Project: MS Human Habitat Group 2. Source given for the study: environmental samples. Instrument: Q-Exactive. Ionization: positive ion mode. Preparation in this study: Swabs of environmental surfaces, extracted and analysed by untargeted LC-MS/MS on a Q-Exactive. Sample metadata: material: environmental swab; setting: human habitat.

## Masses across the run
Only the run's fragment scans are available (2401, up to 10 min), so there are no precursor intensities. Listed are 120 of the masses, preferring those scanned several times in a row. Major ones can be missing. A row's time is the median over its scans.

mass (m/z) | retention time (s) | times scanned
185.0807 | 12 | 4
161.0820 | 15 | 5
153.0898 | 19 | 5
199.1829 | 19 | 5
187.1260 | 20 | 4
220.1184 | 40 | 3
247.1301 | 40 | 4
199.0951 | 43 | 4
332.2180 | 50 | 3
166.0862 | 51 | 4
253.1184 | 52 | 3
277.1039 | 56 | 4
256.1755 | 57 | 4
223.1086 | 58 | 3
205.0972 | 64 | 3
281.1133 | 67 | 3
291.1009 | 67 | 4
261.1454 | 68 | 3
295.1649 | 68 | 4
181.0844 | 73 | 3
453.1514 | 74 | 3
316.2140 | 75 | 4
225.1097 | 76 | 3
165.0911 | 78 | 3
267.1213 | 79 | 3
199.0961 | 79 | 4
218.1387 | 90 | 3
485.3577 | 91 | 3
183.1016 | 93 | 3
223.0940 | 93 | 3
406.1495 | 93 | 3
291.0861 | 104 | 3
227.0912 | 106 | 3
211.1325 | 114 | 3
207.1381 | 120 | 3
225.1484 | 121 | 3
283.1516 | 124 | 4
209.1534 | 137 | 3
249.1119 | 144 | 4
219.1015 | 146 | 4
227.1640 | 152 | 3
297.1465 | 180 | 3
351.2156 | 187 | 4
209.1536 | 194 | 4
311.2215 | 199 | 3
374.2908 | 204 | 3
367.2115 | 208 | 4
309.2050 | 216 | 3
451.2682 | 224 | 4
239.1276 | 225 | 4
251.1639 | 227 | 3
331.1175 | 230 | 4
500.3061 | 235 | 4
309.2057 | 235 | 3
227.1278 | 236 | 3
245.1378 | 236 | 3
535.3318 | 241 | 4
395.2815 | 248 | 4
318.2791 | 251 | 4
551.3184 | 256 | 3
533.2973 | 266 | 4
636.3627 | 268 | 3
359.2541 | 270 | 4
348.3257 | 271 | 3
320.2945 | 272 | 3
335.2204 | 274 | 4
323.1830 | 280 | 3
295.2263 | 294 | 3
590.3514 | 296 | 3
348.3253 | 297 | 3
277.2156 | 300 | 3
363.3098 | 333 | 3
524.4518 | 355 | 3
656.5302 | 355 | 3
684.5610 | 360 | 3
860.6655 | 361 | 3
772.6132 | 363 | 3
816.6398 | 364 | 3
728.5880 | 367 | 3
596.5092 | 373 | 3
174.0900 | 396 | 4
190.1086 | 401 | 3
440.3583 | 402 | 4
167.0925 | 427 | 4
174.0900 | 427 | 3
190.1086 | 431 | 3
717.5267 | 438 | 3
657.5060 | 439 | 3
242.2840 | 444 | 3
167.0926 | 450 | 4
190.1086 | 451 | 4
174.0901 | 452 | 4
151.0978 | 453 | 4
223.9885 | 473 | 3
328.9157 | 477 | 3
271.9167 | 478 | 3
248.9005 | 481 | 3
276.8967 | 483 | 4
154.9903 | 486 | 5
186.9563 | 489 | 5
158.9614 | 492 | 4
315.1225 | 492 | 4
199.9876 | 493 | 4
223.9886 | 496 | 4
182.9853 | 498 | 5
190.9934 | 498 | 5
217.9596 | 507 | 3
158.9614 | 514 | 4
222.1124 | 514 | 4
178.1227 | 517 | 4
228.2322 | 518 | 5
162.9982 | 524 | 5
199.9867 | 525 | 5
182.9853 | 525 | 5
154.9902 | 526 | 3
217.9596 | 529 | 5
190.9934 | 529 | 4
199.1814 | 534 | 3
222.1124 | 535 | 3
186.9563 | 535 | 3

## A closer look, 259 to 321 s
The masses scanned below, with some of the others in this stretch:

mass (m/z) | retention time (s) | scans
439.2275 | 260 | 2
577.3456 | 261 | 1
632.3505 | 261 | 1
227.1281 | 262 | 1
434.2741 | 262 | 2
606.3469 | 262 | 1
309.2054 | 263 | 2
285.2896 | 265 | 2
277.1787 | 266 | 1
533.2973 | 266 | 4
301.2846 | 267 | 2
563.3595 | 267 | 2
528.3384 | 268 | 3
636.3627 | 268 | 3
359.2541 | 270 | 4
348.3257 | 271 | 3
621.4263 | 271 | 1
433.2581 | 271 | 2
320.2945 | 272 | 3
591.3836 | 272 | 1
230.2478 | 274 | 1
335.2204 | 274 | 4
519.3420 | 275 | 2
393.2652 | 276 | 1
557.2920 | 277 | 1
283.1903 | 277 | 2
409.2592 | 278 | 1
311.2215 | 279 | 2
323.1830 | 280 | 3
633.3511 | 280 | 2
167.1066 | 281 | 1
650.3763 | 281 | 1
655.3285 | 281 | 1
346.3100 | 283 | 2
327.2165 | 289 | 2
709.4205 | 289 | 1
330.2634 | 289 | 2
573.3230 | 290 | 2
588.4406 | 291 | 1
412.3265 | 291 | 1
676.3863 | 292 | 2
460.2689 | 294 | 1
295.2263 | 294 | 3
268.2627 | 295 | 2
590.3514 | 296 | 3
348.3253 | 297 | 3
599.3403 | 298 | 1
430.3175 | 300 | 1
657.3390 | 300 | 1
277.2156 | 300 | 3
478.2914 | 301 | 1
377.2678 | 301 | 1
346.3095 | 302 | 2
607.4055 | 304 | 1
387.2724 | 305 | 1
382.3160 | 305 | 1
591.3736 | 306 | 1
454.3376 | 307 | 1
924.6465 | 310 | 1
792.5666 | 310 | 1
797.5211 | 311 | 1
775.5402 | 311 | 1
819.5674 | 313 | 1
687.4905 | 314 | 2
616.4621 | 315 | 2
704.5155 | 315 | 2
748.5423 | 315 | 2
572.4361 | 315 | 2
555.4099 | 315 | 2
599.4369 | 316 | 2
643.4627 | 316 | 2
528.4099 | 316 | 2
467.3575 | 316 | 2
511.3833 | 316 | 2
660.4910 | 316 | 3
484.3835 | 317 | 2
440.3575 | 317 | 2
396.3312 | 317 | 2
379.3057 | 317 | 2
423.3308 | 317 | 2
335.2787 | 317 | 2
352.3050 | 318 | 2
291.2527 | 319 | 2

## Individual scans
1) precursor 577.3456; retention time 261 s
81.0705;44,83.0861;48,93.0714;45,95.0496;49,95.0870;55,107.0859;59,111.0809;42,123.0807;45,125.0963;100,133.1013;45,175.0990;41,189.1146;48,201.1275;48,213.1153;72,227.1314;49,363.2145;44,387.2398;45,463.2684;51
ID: Fragments with one fitting formula: 133.1013 C10H13+, 125.0963 C8H13O+, 123.0807 C8H11O+, 111.0809 C7H11O+, 107.0859 C8H11+, 95.0496 C6H7O+, 83.0861 C6H11+, 81.0705 C6H9+. No formula scored well. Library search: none.

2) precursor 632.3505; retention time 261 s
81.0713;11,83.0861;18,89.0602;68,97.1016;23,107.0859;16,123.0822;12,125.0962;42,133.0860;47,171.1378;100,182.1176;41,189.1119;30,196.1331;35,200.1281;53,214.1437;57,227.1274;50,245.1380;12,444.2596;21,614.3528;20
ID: Fragments with one fitting formula: 133.0860 C6H13O3+, 125.0962 C8H13O+, 107.0859 C8H11+, 97.1016 C7H13+, 89.0602 C4H9O2+, 83.0861 C6H11+. Commonly read as 133.0860 (polyethylene glycol unit), 89.0602 (polyethylene glycol unit), though other structures fit. No formula scored well. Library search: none.

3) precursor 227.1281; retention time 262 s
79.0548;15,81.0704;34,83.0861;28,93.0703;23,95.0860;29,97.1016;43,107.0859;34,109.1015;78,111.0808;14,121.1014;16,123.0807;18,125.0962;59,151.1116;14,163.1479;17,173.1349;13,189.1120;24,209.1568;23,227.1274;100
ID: C12H19O4+; most likely C12H18O4 as [M+H]+. No structure assigned.
Chance of each structure for C12H18O4 [M+H]+: C#CCOC(=O)CCCCCCCC(=O)O (in silico): 9%; bis(prop-2-enyl) hexanedioate, C=CCOC(=O)CCCCC(=O)OCC=C: 7%; something else: 84%
Peak assignments: m/z 79.0548 C6H7+; m/z 81.0704 C6H9+; m/z 83.0861 C6H11+; m/z 93.0703 C7H9+; m/z 95.0860 C7H11+; m/z 97.1016 C7H13+; m/z 107.0859 C8H11+; m/z 109.1015 C8H13+; m/z 111.0808 C7H11O+; m/z 121.1014 C9H13+; m/z 123.0807 C8H11O+; m/z 125.0962 C8H13O+; m/z 151.1116 C10H15O+; m/z 189.1120 C9H17O4+; m/z 227.1274 C12H19O4+ (precursor)

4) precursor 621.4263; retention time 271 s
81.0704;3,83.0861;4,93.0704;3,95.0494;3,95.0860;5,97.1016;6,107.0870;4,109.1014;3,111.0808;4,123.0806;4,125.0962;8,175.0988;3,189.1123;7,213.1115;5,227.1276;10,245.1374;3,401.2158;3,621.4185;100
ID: Fragments with one fitting formula: 125.0962 C8H13O+, 123.0806 C8H11O+, 111.0808 C7H11O+, 109.1014 C8H13+, 97.1016 C7H13+, 95.0860 C7H11+, 95.0494 C6H7O+, 93.0704 C7H9+, 83.0861 C6H11+, 81.0704 C6H9+. No formula scored well. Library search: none.

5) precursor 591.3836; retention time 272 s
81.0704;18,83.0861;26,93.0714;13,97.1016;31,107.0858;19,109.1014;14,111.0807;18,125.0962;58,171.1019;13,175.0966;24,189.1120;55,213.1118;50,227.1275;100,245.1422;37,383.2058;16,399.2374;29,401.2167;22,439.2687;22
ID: Fragments with one fitting formula: 171.1019 C9H15O3+, 125.0962 C8H13O+, 111.0807 C7H11O+, 109.1014 C8H13+, 107.0858 C8H11+, 97.1016 C7H13+, 83.0861 C6H11+, 81.0704 C6H9+. No formula scored well. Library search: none.

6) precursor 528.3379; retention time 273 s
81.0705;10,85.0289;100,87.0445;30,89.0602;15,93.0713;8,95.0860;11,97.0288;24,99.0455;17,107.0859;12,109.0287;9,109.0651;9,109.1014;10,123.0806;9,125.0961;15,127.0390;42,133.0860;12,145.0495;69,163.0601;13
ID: C24H50NO11+; most likely C24H46O11 as [M+NH4]+. No structure assigned.
Chance of each structure for C24H46O11 [M+NH4]+: CCCCCCCCCCCCOC1OC(COC2OC(CO)C(O)C(O)C2O)C(O)C(O)C1O: 6%; CCCCCCCCCCCCOC1OC(CO)C(OC2OC(CO)C(O)C(O)C2O)C(O)C1O: 4%; something else: 90%
Peak assignments: m/z 81.0705 C6H9+; m/z 85.0289 C4H5O2+; m/z 87.0445 C4H7O2+; m/z 89.0602 C4H9O2+; m/z 95.0860 C7H11+; m/z 97.0288 C5H5O2+; m/z 107.0859 C8H11+; m/z 109.0287 C6H5O2+; m/z 109.0651 C7H9O+; m/z 109.1014 C8H13+; m/z 123.0806 C8H11O+; m/z 125.0961 C8H13O+; m/z 127.0390 C6H7O3+; m/z 133.0860 C6H13O3+; m/z 145.0495 C6H9O4+; m/z 163.0601 C6H11O5+

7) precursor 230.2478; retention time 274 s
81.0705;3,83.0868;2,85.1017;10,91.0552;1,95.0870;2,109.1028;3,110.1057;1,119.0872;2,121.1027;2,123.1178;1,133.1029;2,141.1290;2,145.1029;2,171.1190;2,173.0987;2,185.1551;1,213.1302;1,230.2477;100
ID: Best ion formula, uncertain: C14H32NO+.

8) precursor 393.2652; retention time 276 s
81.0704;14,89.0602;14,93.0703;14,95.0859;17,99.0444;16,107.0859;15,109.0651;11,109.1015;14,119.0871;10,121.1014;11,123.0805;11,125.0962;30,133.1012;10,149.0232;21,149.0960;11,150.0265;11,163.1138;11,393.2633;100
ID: Best ion formula, uncertain: C23H37O5+. A better scan would help confirm this.
Peak assignments: m/z 81.0704 C6H9+; m/z 93.0703 C7H9+; m/z 95.0859 C7H11+; m/z 99.0444 C5H7O2+; m/z 107.0859 C8H11+; m/z 109.0651 C7H9O+; m/z 109.1015 C8H13+; m/z 121.1014 C9H13+; m/z 123.0805 C8H11O+; m/z 125.0962 C8H13O+; m/z 133.1012 C10H13+; m/z 149.0232 C8H5O3+; m/z 149.0960 C10H13O+; m/z 393.2633 C23H37O5+ (precursor)

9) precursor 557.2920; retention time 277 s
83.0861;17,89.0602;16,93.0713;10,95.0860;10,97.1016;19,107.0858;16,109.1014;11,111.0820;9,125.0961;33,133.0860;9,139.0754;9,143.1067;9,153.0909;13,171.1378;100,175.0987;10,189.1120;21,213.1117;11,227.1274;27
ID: Best ion formula, uncertain: C28H45O11+. Another ion of the same compound would help confirm this.
Peak assignments: m/z 83.0861 C6H11+; m/z 89.0602 C4H9O2+; m/z 95.0860 C7H11+; m/z 97.1016 C7H13+; m/z 107.0858 C8H11+; m/z 109.1014 C8H13+; m/z 125.0961 C8H13O+; m/z 133.0860 C6H13O3+; m/z 139.0754 C8H11O2+; m/z 143.1067 C8H15O2+; m/z 153.0909 C9H13O2+; m/z 171.1378 C10H19O2+; m/z 189.1120 C9H17O4+; m/z 213.1117 C11H17O4+; m/z 227.1274 C12H19O4+

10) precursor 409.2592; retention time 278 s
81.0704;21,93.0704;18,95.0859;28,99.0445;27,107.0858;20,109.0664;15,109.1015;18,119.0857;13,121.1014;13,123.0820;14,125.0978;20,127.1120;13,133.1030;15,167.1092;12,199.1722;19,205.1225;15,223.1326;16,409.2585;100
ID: Best ion formula, uncertain: C23H37O6+. This spectrum alone may not be enough to confirm it.
Peak assignments: m/z 81.0704 C6H9+; m/z 93.0704 C7H9+; m/z 95.0859 C7H11+; m/z 99.0445 C5H7O2+; m/z 107.0858 C8H11+; m/z 109.1015 C8H13+; m/z 119.0857 C9H11+; m/z 121.1014 C9H13+; m/z 127.1120 C8H15O+; m/z 205.1225 C13H17O2+; m/z 223.1326 C13H19O3+; m/z 409.2585 C23H37O6+ (precursor)

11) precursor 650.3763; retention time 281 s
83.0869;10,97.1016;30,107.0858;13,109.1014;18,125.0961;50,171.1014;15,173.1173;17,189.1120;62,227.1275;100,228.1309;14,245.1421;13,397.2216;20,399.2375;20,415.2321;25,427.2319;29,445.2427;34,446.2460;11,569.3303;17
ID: Best ion formula, uncertain: C31H56NO13+.
Peak assignments: m/z 97.1016 C7H13+; m/z 107.0858 C8H11+; m/z 109.1014 C8H13+; m/z 125.0961 C8H13O+; m/z 171.1014 C9H15O3+; m/z 173.1173 C9H17O3+; m/z 189.1120 C9H17O4+; m/z 227.1275 C12H19O4+; m/z 245.1421 C15H19NO2+•; m/z 397.2216 C21H33O7+; m/z 399.2375 C21H35O7+; m/z 415.2321 C21H35O8+; m/z 427.2319 C22H35O8+; m/z 445.2427 C22H37O9+; m/z 569.3303 C30H49O10+

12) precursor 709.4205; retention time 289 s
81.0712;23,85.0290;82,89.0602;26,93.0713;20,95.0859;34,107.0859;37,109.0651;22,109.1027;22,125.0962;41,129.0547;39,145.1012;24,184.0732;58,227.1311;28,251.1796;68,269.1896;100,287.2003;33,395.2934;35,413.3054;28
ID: Fragments with one fitting formula: 145.1012 C11H13+, 129.0547 C6H9O3+, 125.0962 C8H13O+, 109.0651 C7H9O+, 107.0859 C8H11+, 95.0859 C7H11+, 89.0602 C4H9O2+, 85.0290 C4H5O2+. Commonly read as 89.0602 (polyethylene glycol unit), though other structures fit. No formula scored well. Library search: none.

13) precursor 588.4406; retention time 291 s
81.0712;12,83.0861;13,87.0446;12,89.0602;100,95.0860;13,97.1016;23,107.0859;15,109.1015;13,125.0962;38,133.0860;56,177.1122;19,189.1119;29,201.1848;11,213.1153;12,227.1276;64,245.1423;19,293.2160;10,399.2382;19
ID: Fragments with one fitting formula: 133.0860 C6H13O3+, 125.0962 C8H13O+, 109.1015 C8H13+, 107.0859 C8H11+, 97.1016 C7H13+, 95.0860 C7H11+, 89.0602 C4H9O2+, 87.0446 C4H7O2+, 83.0861 C6H11+. Commonly read as 133.0860 (polyethylene glycol unit), 89.0602 (polyethylene glycol unit), though other structures fit. No formula scored well. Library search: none.

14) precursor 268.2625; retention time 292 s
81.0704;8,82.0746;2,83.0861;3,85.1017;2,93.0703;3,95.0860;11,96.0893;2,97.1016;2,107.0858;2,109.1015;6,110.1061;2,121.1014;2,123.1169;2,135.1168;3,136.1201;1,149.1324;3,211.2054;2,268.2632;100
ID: Best ion formula, uncertain: C17H34NO+.
Peak assignments: m/z 81.0704 C6H9+; m/z 83.0861 C6H11+; m/z 85.1017 C6H13+; m/z 93.0703 C7H9+; m/z 95.0860 C7H11+; m/z 97.1016 C7H13+; m/z 107.0858 C8H11+; m/z 109.1015 C8H13+; m/z 121.1014 C9H13+; m/z 123.1169 C9H15+; m/z 135.1168 C10H15+; m/z 211.2054 C14H27O+; m/z 268.2632 C17H34NO+ (precursor)

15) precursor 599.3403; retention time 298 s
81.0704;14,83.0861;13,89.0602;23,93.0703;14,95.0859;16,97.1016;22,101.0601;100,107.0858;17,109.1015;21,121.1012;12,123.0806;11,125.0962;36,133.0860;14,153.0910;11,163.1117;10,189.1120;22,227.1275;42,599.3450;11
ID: Tentative formulas, best first: C31H51O11+, score 0.60; C29H52NaO11+, score 0.13. Top candidate: [M+H]+ of C31H50O11. Under C31H51O11+: fragments: 227.1275 C12H19O4+, 189.1120 C9H17O4+, 163.1117 C11H15O+, 153.0910 C9H13O2+, 133.0860 C6H13O3+, 125.0962 C8H13O+, 123.0806 C8H11O+, 121.1012 C9H13+, 109.1015 C8H13+, 107.0858 C8H11+, 101.0601 C5H9O2+, 97.1016 C7H13+, 95.0859 C7H11+, 93.0703 C7H9+, 89.0602 C4H9O2+, 83.0861 C6H11+, 81.0704 C6H9+. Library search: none.

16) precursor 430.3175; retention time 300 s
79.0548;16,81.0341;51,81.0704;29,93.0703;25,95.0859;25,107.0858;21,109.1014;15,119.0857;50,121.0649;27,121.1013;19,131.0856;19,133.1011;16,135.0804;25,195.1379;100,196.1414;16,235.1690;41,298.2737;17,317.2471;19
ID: Best ion formula, uncertain: C23H44NO6+.
Peak assignments: m/z 79.0548 C6H7+; m/z 81.0341 C5H5O+; m/z 81.0704 C6H9+; m/z 93.0703 C7H9+; m/z 95.0859 C7H11+; m/z 107.0858 C8H11+; m/z 109.1014 C8H13+; m/z 119.0857 C9H11+; m/z 121.0649 C8H9O+; m/z 121.1013 C9H13+; m/z 131.0856 C10H11+; m/z 133.1011 C10H13+; m/z 135.0804 C9H11O+; m/z 195.1379 C12H19O2+; m/z 235.1690 C15H23O2+; m/z 298.2737 C18H36NO2+; m/z 317.2471 C21H33O2+

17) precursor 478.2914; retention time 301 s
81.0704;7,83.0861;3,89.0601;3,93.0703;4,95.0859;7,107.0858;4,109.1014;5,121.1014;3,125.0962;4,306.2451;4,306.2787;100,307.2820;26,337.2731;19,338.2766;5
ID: [M+H]+ of C23H44NO7P; a weak lead is GP-NAE 18:2, CCCCCC=CCC=CCCCCCCCC(=O)NCCOP(=O)(O)OCC(O)CO or something close to it. Class: Glycerophospholipids.
Peak assignments: m/z 81.0704 C6H9+; m/z 95.0859 C7H11+; m/z 109.1014 C8H13+; m/z 125.0962 C8H13O+; m/z 306.2787 C20H36NO+; m/z 337.2731 C21H37O3+

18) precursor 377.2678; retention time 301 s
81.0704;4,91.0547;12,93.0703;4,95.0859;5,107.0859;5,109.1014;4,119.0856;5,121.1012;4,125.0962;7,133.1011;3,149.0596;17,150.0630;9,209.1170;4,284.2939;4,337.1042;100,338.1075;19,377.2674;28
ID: Best ion formula, uncertain: C21H38NaO4+. Another ion of the same compound would help confirm this. Much of the strong signal is not assigned to this ion.

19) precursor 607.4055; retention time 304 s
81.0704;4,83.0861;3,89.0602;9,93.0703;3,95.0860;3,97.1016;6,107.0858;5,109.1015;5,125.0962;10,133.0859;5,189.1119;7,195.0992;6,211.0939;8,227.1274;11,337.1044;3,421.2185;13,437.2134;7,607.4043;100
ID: Best ion formula, uncertain: C29H60NaO11+. Another ion of the same compound would help confirm this.
Peak assignments: m/z 81.0704 C6H9+; m/z 83.0861 C6H11+; m/z 89.0602 C4H9O2+; m/z 93.0703 C7H9+; m/z 95.0860 C7H11+; m/z 97.1016 C7H13+; m/z 107.0858 C8H11+; m/z 109.1015 C8H13+; m/z 125.0962 C8H13O+; m/z 133.0859 C6H13O3+; m/z 189.1119 C9H17O4+; m/z 227.1274 C12H19O4+; m/z 607.4043 C29H60NaO11+ (precursor)

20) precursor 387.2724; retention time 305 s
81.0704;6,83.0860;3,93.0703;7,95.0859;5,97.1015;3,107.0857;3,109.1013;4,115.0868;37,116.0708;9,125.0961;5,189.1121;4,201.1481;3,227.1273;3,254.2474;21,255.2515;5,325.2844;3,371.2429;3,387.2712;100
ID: Best ion formula, uncertain: C19H40NaO6+. Another ion of the same compound would help confirm this.

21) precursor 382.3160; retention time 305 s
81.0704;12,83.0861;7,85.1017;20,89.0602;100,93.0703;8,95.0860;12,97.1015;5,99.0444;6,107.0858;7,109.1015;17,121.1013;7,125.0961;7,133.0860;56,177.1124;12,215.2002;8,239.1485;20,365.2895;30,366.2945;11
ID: [M+NH4]+ of C19H40O6; a weak lead is 3,6,9,12,15-Pentaoxatetracosan-1-ol, CCCCCCCCCOCCOCCOCCOCCOCCO or something close to it. Class: Organooxygen compounds.
Chance of each structure for C19H40O6 [M+NH4]+: 3,6,9,12,15-Pentaoxatetracosan-1-ol, CCCCCCCCCOCCOCCOCCOCCOCCO: 32%; something else: 68%
Peak assignments: m/z 81.0704 C6H9+; m/z 83.0861 C6H11+; m/z 85.1017 C6H13+; m/z 89.0602 C4H9O2+; m/z 93.0703 C7H9+; m/z 95.0860 C7H11+; m/z 97.1015 C7H13+; m/z 99.0444 C5H7O2+; m/z 107.0858 C8H11+; m/z 109.1015 C8H13+; m/z 121.1013 C9H13+; m/z 125.0961 C8H13O+; m/z 133.0860 C6H13O3+; m/z 177.1124 C8H17O4+; m/z 239.1485 C10H23O6+; m/z 365.2895 C19H41O6+

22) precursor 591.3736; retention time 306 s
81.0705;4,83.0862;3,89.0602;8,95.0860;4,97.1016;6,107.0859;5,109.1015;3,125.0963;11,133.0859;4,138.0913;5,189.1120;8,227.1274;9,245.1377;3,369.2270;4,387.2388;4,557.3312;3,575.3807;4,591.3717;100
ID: Tentatively CCCCCCCCCC(=O)OCCOCCOCCOCCOCCOCCOCCOCCOCCO (C28H56O11, [M+Na]+). Another ion of the same compound would help confirm this.
Peak assignments: m/z 81.0705 C6H9+; m/z 83.0862 C6H11+; m/z 89.0602 C4H9O2+; m/z 95.0860 C7H11+; m/z 97.1016 C7H13+; m/z 107.0859 C8H11+; m/z 109.1015 C8H13+; m/z 125.0963 C8H13O+; m/z 133.0859 C6H13O3+; m/z 189.1120 C9H17O4+; m/z 227.1274 C12H19O4+; m/z 245.1377 C12H21O5+; m/z 369.2270 C18H34NaO6+; m/z 591.3717 C28H56NaO11+ (precursor)

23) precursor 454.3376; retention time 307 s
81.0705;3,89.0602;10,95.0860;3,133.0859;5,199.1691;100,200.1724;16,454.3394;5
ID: Tentatively CCCCCCCCCC(=O)OCCOCCOCCOCCOCCOCCO (C22H44O8, [M+NH4]+). Class: Fatty Acyls.
Chance of each structure for C22H44O8 [M+NH4]+: CCCCCCCCCC(=O)OCCOCCOCCOCCOCCOCCO: 53%; something else: 47%
Peak assignments: m/z 89.0602 C4H9O2+; m/z 133.0859 C6H13O3+; m/z 199.1691 C12H23O2+; m/z 454.3394 C22H48NO8+ (precursor)

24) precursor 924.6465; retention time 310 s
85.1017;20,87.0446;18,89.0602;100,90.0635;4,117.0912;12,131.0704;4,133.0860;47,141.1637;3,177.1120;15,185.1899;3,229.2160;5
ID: [M+NH4]+ of C44H90O18; a weak lead is CCCCCCCCCCOCCOCCOCCOCCOCCOCCOCCOCCOCCOCCOCCOCCOCCOCCOCCOCCOCCO or something close to it.
Chance of each structure for C44H90O18 [M+NH4]+: CCCCCCCCCCOCCOCCOCCOCCOCCOCCOCCOCCOCCOCCOCCOCCOCCOCCOCCOCCOCCO: 41%; something else: 59%
Peak assignments: m/z 85.1017 C6H13+; m/z 87.0446 C4H7O2+; m/z 89.0602 C4H9O2+; m/z 117.0912 C6H13O2+; m/z 131.0704 C6H11O3+; m/z 133.0860 C6H13O3+; m/z 177.1120 C8H17O4+; m/z 229.2160 C14H29O2+

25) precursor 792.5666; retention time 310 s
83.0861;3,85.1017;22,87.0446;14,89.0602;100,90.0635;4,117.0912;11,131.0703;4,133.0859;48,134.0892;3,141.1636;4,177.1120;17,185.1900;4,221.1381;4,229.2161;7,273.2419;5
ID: [M+NH4]+ of C38H78O15; a weak lead is CCCCCCCCCCOCCOCCOCCOCCOCCOCCOCCOCCOCCOCCOCCOCCOCCOCCO or something close to it. Class: Organooxygen compounds.
Peak assignments: m/z 85.1017 C6H13+; m/z 87.0446 C4H7O2+; m/z 89.0602 C4H9O2+; m/z 117.0912 C6H13O2+; m/z 133.0859 C6H13O3+; m/z 177.1120 C8H17O4+; m/z 229.2161 C14H29O2+; m/z 273.2419 C16H33O3+

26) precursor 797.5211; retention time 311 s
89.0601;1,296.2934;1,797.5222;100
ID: Appears at about the same time as scan 25, and together they fit one molecule, C38H78O15, as [M+NH4]+ there and [M+Na]+ here. The ion is then C38H78NaO15+.

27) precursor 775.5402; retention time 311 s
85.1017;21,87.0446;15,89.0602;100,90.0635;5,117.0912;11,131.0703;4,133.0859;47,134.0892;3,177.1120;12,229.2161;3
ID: Elutes with scan 25, and the two masses fit one molecule, C38H78O15, as [M+NH4]+ there and [M+H]+ here. So this ion is probably C38H79O15+.
Peak assignments: m/z 85.1017 C6H13+; m/z 87.0446 C4H7O2+; m/z 89.0602 C4H9O2+; m/z 117.0912 C6H13O2+; m/z 133.0859 C6H13O3+; m/z 177.1120 C8H17O4+

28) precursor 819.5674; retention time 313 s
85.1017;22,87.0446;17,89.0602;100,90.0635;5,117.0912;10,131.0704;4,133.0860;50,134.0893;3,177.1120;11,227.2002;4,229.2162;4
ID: Best ion formula, uncertain: C40H83O16+. Class: Organooxygen compounds.
Peak assignments: m/z 85.1017 C6H13+; m/z 87.0446 C4H7O2+; m/z 89.0602 C4H9O2+; m/z 117.0912 C6H13O2+; m/z 131.0704 C6H11O3+; m/z 133.0860 C6H13O3+; m/z 177.1120 C8H17O4+

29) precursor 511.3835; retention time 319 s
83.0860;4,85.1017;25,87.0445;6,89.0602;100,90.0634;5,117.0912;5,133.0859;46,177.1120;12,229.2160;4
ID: Best ion formula, uncertain: C26H55O9+.
Chance of each structure for C26H54O9 [M+H]+: CCCCCCCCCCOCCOCCOCCOCCOCCOCCOCCOCCO: 32%; CC(C)CCCCCCCOCCOCCOCCOCCOCCOCCOCCOCCO: 3%; something else: 65%
Peak assignments: m/z 85.1017 C6H13+; m/z 87.0445 C4H7O2+; m/z 89.0602 C4H9O2+; m/z 117.0912 C6H13O2+; m/z 133.0859 C6H13O3+; m/z 177.1120 C8H17O4+

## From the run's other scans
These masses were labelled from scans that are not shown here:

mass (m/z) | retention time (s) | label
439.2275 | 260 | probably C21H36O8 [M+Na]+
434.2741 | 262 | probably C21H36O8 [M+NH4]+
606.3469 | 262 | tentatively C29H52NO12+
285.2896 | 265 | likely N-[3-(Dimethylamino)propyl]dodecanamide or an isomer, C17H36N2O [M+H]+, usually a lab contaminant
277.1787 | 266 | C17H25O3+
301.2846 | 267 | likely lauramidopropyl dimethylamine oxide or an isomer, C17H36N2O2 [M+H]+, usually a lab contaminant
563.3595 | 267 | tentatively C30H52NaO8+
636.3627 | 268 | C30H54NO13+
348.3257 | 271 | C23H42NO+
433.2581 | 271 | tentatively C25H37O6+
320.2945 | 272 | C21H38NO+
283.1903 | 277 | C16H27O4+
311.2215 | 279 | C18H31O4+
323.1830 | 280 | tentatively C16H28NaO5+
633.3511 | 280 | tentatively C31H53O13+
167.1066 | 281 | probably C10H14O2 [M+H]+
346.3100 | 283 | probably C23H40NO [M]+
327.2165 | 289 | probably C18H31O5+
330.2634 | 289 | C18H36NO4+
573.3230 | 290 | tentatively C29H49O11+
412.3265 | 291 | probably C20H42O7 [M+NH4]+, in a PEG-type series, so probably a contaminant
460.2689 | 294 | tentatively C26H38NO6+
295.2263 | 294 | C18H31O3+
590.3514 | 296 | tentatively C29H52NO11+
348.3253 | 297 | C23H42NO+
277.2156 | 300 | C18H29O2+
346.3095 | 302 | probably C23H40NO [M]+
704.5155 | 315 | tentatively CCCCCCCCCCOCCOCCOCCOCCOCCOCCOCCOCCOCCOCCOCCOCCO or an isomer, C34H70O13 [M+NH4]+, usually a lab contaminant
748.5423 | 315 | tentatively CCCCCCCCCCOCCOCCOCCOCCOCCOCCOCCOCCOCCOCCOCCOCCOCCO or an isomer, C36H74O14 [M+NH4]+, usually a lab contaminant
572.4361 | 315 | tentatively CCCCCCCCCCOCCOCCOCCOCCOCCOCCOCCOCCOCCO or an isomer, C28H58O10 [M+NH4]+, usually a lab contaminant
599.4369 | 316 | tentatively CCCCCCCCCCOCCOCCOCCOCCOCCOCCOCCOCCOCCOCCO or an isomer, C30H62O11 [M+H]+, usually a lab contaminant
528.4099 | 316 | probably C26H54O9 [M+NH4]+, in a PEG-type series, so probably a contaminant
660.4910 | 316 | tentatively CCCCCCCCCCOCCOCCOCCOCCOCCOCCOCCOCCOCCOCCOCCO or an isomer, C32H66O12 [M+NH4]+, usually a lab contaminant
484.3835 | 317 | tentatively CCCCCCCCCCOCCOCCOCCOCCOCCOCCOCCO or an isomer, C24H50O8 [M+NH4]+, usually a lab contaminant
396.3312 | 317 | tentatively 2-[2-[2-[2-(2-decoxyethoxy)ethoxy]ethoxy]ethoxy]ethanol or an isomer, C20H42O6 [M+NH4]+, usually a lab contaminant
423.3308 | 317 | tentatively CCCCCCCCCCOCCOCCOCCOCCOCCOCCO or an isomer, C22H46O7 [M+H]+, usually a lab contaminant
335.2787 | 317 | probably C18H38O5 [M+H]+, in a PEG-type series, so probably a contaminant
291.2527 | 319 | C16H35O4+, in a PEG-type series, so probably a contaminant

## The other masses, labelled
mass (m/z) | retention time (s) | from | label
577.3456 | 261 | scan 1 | unknown
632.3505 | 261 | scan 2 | unknown
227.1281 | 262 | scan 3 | probably C12H18O4 [M+H]+
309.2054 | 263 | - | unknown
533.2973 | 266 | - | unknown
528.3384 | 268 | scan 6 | probably C24H46O11 [M+NH4]+
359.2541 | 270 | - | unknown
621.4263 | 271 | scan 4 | unknown
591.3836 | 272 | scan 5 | unknown
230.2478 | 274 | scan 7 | tentatively C14H32NO+
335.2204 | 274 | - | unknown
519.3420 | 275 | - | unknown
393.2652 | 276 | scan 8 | tentatively C23H37O5+
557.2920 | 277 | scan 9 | tentatively C28H45O11+
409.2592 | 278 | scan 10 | tentatively C23H37O6+
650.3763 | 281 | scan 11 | tentatively C31H56NO13+
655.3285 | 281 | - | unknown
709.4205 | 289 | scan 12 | unknown
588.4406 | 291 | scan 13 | unknown
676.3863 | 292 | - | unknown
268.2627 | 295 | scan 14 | tentatively C17H34NO+
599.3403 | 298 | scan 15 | unknown
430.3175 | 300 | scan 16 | tentatively C23H44NO6+
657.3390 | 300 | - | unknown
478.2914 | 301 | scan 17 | tentatively GP-NAE 18:2 or an isomer, C23H44NO7P [M+H]+
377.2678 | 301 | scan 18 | tentatively C21H38NaO4+ (the spectrum may be mixed)
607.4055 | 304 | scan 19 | tentatively C29H60NaO11+
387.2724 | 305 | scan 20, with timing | probably [M+Na]+ of the molecule that gives 382.3160 (tentatively 3,6,9,12,15-Pentaoxatetracosan-1-ol or an isomer), usually a lab contaminant
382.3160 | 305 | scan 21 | tentatively 3,6,9,12,15-Pentaoxatetracosan-1-ol or an isomer, C19H40O6 [M+NH4]+, usually a lab contaminant
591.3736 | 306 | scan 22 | tentatively CCCCCCCCCC(=O)OCCOCCOCCOCCOCCOCCOCCOCCOCCO, C28H56O11 [M+Na]+, usually a lab contaminant
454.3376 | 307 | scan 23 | tentatively CCCCCCCCCC(=O)OCCOCCOCCOCCOCCOCCO, C22H44O8 [M+NH4]+, usually a lab contaminant
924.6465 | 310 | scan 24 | tentatively CCCCCCCCCCOCCOCCOCCOCCOCCOCCOCCOCCOCCOCCOCCOCCOCCOCCOCCOCCOCCO or an isomer, C44H90O18 [M+NH4]+, usually a lab contaminant
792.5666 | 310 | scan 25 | tentatively CCCCCCCCCCOCCOCCOCCOCCOCCOCCOCCOCCOCCOCCOCCOCCOCCOCCO or an isomer, C38H78O15 [M+NH4]+, usually a lab contaminant
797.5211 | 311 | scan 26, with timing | probably [M+Na]+ of the molecule that gives 792.5666 (C38H78O15), usually a lab contaminant
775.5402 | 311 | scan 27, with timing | probably [M+H]+ of the molecule that gives 792.5666 (C38H78O15), usually a lab contaminant
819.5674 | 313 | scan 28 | tentatively C40H83O16+
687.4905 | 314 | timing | probably [M+H]+ of the molecule that gives 704.5155 (C34H70O13), usually a lab contaminant
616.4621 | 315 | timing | probably [M+NH4]+ of the molecule that gives 599.4369 (tentatively CCCCCCCCCCOCCOCCOCCOCCOCCOCCOCCOCCOCCOCCO or an isomer), usually a lab contaminant
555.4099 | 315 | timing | probably [M+H]+ of the molecule that gives 572.4361 (tentatively CCCCCCCCCCOCCOCCOCCOCCOCCOCCOCCOCCOCCO or an isomer), usually a lab contaminant
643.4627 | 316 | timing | probably [M+H]+ of the molecule that gives 660.4910 (tentatively CCCCCCCCCCOCCOCCOCCOCCOCCOCCOCCOCCOCCOCCOCCO or an isomer), usually a lab contaminant
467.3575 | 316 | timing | probably [M+H]+ of the molecule that gives 484.3835 (tentatively CCCCCCCCCCOCCOCCOCCOCCOCCOCCOCCO or an isomer), usually a lab contaminant
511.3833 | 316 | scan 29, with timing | probably [M+H]+ of the molecule that gives 528.4099 (C26H54O9), in a PEG-type series, so probably a contaminant
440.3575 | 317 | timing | probably [M+NH4]+ of the molecule that gives 423.3308 (tentatively CCCCCCCCCCOCCOCCOCCOCCOCCOCCO or an isomer), usually a lab contaminant
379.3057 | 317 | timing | probably [M+H]+ of the molecule that gives 396.3312 (C20H42O6), usually a lab contaminant
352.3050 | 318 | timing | probably [M+NH4]+ of the molecule that gives 335.2787 (C18H38O5), in a PEG-type series, so probably a contaminant

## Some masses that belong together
- At 305 s, 2 masses probably come from one molecule, tentatively 3,6,9,12,15-Pentaoxatetracosan-1-ol or an isomer (C19H40O6), usually a lab contaminant: 382.3160 [M+NH4]+ and 387.2724 [M+Na]+.
- At 310 s, 3 masses probably come from one molecule, tentatively CCCCCCCCCCOCCOCCOCCOCCOCCOCCOCCOCCOCCOCCOCCOCCOCCOCCO or an isomer (C38H78O15), usually a lab contaminant: 792.5666 [M+NH4]+, 775.5402 [M+H]+ and 797.5211 [M+Na]+.
- At 315 s, 2 masses probably come from one molecule, tentatively CCCCCCCCCCOCCOCCOCCOCCOCCOCCOCCOCCOCCOCCOCCOCCO or an isomer (C34H70O13), usually a lab contaminant: 704.5155 [M+NH4]+ and 687.4905 [M+H]+.
- At 315 s, 2 masses probably come from one molecule, tentatively CCCCCCCCCCOCCOCCOCCOCCOCCOCCOCCOCCOCCO or an isomer (C28H58O10), usually a lab contaminant: 572.4361 [M+NH4]+ and 555.4099 [M+H]+.
- At 316 s, 2 masses probably come from one molecule, tentatively CCCCCCCCCCOCCOCCOCCOCCOCCOCCOCCOCCOCCOCCO or an isomer (C30H62O11), usually a lab contaminant: 599.4369 [M+H]+ and 616.4621 [M+NH4]+.
- At 316 s, 2 masses probably come from one molecule, C26H54O9, in a PEG-type series, so probably a contaminant: 528.4099 [M+NH4]+ and 511.3833 [M+H]+.
- At 316 s, 2 masses probably come from one molecule, tentatively CCCCCCCCCCOCCOCCOCCOCCOCCOCCOCCOCCOCCOCCOCCO or an isomer (C32H66O12), usually a lab contaminant: 660.4910 [M+NH4]+ and 643.4627 [M+H]+.
- At 317 s, 2 masses probably come from one molecule, tentatively CCCCCCCCCCOCCOCCOCCOCCOCCOCCOCCO or an isomer (C24H50O8), usually a lab contaminant: 484.3835 [M+NH4]+ and 467.3575 [M+H]+.
- At 317 s, 2 masses probably come from one molecule, tentatively 2-[2-[2-[2-(2-decoxyethoxy)ethoxy]ethoxy]ethoxy]ethanol or an isomer (C20H42O6), usually a lab contaminant: 396.3312 [M+NH4]+ and 379.3057 [M+H]+.
- At 317 s, 2 masses probably come from one molecule, tentatively CCCCCCCCCCOCCOCCOCCOCCOCCOCCO or an isomer (C22H46O7), usually a lab contaminant: 423.3308 [M+H]+ and 440.3575 [M+NH4]+.
- At 317 s, 2 masses probably come from one molecule, C18H38O5, in a PEG-type series, so probably a contaminant: 335.2787 [M+H]+ and 352.3050 [M+NH4]+.